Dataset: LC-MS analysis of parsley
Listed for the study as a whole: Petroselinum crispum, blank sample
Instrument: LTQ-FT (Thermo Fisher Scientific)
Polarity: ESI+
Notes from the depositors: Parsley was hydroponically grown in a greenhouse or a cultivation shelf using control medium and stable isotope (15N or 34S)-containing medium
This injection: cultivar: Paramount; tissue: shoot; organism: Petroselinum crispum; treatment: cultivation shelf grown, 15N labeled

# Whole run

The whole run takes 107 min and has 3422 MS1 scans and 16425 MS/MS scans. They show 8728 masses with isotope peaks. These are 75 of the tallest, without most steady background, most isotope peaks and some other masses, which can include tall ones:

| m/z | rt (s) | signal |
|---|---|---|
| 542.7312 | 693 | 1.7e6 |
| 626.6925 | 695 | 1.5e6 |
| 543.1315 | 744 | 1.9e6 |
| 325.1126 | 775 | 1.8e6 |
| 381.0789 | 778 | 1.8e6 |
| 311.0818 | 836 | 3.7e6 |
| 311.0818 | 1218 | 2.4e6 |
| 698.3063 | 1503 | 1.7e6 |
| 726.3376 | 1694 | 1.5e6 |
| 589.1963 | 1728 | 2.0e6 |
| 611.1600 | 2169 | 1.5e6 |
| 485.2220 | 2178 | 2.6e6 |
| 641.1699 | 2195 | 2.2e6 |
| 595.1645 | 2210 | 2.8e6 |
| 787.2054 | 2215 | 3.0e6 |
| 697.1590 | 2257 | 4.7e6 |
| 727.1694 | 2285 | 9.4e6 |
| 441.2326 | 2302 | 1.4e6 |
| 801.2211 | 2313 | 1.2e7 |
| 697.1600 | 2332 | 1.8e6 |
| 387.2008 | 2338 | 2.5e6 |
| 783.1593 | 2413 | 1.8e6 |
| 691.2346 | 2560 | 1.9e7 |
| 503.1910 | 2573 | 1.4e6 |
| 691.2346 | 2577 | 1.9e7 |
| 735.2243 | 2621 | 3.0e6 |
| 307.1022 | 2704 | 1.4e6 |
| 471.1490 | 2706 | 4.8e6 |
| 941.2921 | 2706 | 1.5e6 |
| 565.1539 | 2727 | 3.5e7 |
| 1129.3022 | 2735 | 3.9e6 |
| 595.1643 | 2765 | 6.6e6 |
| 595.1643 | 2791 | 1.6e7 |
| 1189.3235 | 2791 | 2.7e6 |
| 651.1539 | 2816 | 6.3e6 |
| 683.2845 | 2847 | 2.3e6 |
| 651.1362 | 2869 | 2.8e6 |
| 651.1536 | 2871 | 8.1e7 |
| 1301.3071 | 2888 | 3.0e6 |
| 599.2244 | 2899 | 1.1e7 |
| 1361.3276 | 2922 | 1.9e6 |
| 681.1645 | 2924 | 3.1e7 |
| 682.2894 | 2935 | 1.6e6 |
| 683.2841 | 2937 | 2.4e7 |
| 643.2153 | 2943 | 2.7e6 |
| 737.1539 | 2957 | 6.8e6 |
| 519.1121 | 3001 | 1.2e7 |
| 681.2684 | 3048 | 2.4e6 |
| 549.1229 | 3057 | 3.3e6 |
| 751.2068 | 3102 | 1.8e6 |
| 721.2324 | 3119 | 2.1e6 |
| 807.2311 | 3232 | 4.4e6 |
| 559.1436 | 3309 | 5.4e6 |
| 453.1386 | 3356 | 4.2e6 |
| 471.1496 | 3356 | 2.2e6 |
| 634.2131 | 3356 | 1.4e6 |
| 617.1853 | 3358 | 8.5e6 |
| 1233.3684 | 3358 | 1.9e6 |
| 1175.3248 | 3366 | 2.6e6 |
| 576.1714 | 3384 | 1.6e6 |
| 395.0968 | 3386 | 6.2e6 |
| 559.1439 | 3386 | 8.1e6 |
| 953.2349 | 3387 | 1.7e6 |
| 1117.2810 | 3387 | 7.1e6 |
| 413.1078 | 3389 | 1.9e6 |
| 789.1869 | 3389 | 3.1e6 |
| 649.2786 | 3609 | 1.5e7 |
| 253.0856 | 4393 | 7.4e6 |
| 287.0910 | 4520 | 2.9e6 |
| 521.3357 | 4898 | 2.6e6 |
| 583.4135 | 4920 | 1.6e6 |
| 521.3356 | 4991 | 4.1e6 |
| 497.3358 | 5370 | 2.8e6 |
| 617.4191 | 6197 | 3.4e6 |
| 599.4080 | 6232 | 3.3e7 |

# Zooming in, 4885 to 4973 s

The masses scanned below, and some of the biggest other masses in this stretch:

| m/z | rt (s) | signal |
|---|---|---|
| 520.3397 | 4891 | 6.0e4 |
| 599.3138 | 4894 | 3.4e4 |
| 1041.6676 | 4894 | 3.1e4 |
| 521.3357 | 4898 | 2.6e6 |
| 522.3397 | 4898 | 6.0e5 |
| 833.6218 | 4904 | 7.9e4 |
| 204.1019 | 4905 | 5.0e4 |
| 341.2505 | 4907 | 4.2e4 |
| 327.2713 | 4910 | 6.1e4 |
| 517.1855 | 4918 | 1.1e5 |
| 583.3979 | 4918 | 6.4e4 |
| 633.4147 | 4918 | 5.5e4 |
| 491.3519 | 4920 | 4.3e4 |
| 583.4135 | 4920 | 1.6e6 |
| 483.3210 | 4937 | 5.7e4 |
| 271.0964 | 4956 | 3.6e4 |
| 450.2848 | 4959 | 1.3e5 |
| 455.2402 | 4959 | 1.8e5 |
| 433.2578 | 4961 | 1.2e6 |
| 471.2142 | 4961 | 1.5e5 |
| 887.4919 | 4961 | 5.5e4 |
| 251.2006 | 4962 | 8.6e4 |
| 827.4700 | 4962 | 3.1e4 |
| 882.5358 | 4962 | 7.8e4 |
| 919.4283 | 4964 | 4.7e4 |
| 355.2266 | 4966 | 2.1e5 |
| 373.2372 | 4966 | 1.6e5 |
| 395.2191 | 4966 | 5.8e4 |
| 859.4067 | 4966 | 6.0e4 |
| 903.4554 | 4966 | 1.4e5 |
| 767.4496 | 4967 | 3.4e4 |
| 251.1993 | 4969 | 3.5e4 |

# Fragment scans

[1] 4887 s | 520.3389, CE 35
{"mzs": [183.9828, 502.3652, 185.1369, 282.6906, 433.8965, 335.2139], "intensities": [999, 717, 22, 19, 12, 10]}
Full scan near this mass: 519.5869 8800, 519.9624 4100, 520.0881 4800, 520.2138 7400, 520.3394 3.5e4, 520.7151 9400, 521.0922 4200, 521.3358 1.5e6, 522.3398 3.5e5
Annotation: Tentative composition C26H51NO7P+. This scan alone may not settle the call. Some main peaks are unassigned, so the spectrum may be mixed. The spectrum may be mixed.

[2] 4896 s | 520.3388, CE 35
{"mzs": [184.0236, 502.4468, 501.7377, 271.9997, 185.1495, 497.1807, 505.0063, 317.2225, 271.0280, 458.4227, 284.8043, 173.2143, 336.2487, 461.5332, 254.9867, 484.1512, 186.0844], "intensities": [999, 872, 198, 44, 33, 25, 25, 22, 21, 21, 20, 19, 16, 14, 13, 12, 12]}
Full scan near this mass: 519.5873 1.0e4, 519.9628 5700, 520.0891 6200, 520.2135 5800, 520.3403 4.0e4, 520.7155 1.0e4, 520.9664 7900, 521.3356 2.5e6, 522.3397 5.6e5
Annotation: Tentative composition C26H51NO7P+. This scan alone may not settle the call. Some main peaks are unassigned, so the spectrum may be mixed. The spectrum may be mixed.

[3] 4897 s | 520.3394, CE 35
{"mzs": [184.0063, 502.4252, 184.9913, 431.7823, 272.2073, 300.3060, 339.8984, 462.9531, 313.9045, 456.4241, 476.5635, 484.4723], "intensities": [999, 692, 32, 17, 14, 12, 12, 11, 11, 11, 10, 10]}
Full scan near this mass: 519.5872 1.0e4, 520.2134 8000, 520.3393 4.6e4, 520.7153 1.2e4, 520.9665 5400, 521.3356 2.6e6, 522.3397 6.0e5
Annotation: Tentative composition C26H51NO7P+. (p = 0.80) Likely class: Glycerophospholipids. This scan alone may not settle the call. The spectrum may be mixed.

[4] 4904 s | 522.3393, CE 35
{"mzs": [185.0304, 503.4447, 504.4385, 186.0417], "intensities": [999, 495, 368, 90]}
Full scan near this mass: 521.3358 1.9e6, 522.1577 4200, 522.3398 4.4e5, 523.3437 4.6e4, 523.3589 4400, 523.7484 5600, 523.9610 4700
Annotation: Tentative composition C26H51NO7P+. The selected precursor is its M+2 isotope peak.

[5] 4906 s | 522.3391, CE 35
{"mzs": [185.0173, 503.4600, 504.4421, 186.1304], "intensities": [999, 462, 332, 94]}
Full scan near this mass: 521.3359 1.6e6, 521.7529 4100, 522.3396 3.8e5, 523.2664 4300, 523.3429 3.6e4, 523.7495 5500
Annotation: Tentative composition C26H51NO7P+. The selected precursor is its M+2 isotope peak.

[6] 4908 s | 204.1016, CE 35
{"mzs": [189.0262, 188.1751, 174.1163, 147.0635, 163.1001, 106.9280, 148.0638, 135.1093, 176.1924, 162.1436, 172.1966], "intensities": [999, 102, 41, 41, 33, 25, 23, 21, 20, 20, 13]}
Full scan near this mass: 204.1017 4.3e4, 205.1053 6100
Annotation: Tentative composition C12H14NO2+. Some main peaks are unassigned, so the spectrum may be mixed.

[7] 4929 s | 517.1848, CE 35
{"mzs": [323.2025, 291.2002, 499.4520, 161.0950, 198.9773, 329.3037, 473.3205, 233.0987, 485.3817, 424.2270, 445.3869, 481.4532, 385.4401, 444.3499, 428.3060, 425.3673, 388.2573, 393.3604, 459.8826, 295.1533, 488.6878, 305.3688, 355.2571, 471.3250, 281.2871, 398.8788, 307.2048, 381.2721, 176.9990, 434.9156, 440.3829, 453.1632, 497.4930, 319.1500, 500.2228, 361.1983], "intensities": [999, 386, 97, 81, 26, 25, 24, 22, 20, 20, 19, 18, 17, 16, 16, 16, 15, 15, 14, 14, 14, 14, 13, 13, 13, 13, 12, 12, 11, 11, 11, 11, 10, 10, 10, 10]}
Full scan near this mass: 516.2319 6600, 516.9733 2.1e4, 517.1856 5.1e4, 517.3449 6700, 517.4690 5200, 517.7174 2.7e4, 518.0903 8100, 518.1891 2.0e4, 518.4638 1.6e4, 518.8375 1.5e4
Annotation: Unassigned. The spectrum may be mixed.

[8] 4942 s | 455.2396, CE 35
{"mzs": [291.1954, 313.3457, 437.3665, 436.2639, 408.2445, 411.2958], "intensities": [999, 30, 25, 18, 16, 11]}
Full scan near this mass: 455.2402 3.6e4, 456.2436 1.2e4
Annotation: Formula candidates: C25H36NaO6+, score 0.10.

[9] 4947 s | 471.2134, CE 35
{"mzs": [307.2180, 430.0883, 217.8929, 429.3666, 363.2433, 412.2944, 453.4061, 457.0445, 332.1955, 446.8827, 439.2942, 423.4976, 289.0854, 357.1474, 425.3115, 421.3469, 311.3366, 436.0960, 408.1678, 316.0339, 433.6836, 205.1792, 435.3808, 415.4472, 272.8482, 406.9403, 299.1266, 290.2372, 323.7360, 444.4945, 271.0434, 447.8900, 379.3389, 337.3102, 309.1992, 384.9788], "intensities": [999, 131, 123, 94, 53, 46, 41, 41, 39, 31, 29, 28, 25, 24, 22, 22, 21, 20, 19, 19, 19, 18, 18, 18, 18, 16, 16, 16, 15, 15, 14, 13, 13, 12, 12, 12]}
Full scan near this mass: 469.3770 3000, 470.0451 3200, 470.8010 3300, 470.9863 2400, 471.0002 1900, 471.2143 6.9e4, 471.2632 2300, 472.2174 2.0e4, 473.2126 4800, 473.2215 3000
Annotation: Formula candidates: C25H31N2O7+, score 0.11.

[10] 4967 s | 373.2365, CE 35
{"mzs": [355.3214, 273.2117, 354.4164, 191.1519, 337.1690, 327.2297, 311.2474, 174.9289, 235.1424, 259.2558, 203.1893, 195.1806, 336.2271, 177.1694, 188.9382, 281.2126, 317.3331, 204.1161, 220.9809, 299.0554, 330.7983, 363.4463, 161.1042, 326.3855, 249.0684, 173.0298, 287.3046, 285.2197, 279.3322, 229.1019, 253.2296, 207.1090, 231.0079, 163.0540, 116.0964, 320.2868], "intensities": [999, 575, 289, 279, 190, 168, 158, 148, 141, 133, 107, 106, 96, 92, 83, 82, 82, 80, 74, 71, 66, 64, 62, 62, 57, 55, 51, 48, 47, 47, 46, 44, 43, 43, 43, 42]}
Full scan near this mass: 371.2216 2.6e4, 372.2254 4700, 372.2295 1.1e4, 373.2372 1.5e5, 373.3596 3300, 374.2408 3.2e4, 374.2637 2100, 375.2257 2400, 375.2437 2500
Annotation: Tentative composition C23H33O4+. Another ion of the same compound would help confirm this. Some main peaks are unassigned, so the spectrum may be mixed.

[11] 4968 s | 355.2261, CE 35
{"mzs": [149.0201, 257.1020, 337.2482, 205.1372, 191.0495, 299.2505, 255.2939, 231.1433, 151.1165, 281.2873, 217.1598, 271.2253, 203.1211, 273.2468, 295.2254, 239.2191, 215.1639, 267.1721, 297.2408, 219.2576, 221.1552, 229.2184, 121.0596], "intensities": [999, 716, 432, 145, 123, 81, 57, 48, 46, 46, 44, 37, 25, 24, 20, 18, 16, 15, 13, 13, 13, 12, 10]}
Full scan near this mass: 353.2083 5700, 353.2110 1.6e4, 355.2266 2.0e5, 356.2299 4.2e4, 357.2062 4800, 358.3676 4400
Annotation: Tentative composition C23H31O3+. This scan alone may not settle the call. Some main peaks are unassigned, so the spectrum may be mixed.

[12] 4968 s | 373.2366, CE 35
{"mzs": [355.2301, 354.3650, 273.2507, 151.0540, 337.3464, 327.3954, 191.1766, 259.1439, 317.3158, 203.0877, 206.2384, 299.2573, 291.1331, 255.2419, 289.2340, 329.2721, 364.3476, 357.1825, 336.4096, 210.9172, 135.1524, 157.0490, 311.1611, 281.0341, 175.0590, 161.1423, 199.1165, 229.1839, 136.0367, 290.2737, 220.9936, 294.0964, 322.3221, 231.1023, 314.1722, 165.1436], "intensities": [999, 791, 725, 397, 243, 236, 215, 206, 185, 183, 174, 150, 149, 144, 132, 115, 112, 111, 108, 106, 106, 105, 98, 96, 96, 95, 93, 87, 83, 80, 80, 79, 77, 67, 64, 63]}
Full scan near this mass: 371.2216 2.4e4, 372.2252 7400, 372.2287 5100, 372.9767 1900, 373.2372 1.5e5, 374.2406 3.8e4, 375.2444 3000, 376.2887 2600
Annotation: Tentative composition C23H33O4+. Another ion of the same compound would help confirm this. Some main peaks are unassigned, so the spectrum may be mixed.

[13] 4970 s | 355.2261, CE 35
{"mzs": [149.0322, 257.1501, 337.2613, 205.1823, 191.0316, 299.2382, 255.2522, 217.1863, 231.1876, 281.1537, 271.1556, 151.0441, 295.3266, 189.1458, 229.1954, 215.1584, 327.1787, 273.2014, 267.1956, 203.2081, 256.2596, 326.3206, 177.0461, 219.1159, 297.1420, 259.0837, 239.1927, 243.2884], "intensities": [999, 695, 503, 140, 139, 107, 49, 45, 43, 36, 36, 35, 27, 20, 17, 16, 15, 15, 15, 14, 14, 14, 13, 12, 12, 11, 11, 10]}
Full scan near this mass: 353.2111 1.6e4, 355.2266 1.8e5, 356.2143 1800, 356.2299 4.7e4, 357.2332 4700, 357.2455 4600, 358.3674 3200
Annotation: Tentative composition C23H31O3+. This scan alone may not settle the call. Some main peaks are unassigned, so the spectrum may be mixed.

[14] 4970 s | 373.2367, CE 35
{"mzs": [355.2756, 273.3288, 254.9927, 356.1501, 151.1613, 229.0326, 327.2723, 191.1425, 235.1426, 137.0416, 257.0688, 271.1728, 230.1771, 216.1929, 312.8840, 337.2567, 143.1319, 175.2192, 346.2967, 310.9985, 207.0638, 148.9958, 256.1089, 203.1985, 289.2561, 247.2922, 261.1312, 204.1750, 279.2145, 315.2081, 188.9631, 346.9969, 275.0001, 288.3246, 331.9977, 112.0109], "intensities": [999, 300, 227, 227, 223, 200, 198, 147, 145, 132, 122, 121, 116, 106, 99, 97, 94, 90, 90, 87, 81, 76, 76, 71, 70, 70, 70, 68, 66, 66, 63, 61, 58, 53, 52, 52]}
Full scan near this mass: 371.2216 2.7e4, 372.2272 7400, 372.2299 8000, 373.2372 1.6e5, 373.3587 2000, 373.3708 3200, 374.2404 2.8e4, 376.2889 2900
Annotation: Tentative composition C23H33O4+. Another ion of the same compound would help confirm this. Some main peaks are unassigned, so the spectrum may be mixed.

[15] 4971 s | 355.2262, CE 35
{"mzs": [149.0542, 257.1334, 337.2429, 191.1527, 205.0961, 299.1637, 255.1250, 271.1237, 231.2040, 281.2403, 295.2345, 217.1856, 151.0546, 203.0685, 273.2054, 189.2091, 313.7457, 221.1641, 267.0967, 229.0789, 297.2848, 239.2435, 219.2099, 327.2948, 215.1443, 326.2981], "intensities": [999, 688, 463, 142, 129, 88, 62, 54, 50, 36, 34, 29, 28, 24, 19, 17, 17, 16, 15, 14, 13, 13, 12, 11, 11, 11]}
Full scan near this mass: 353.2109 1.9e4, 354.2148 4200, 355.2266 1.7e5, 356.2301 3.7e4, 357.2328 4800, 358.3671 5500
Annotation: Tentative composition C23H31O3+. This scan alone may not settle the call. Some main peaks are unassigned, so the spectrum may be mixed.

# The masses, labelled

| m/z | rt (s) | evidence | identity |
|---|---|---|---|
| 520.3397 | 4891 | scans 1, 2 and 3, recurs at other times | tentatively C26H51NO7P+ (the spectrum may be mixed) (perhaps background, or a peak's tail) |
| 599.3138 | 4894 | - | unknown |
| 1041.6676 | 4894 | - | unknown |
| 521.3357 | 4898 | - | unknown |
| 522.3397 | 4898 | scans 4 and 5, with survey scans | probably an isotope peak of 521.3357 |
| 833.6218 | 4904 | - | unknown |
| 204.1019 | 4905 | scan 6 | tentatively C12H14NO2+ (the spectrum may be mixed) |
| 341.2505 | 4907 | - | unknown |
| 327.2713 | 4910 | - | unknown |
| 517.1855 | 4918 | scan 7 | unknown |
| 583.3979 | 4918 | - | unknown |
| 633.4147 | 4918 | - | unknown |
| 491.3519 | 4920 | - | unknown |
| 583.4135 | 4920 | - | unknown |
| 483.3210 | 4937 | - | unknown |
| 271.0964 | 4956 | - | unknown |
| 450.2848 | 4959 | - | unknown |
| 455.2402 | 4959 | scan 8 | unknown |
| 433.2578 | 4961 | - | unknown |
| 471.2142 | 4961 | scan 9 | unknown |
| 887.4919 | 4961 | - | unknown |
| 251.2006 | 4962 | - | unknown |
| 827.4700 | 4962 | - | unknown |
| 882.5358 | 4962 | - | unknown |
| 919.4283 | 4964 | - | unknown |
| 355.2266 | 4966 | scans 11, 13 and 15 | tentatively C23H31O3+ (the spectrum may be mixed) |
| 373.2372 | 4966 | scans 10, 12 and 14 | tentatively C23H33O4+ (the spectrum may be mixed), which with 395.2191 and 767.4496 fits [M+H]+ of C23H32O4 |
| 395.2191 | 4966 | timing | probably [M+Na]+ of the molecule that gives 373.2372 (tentatively C23H32O4) |
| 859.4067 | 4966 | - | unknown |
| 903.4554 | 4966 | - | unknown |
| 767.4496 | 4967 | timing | probably [2M+Na]+ of the molecule that gives 373.2372 (tentatively C23H32O4) |
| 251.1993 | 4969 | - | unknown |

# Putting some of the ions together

- At 4966 s, 3 masses probably come from one molecule, C23H32O4: 373.2372 [M+H]+, 395.2191 [M+Na]+ and 767.4496 [2M+Na]+.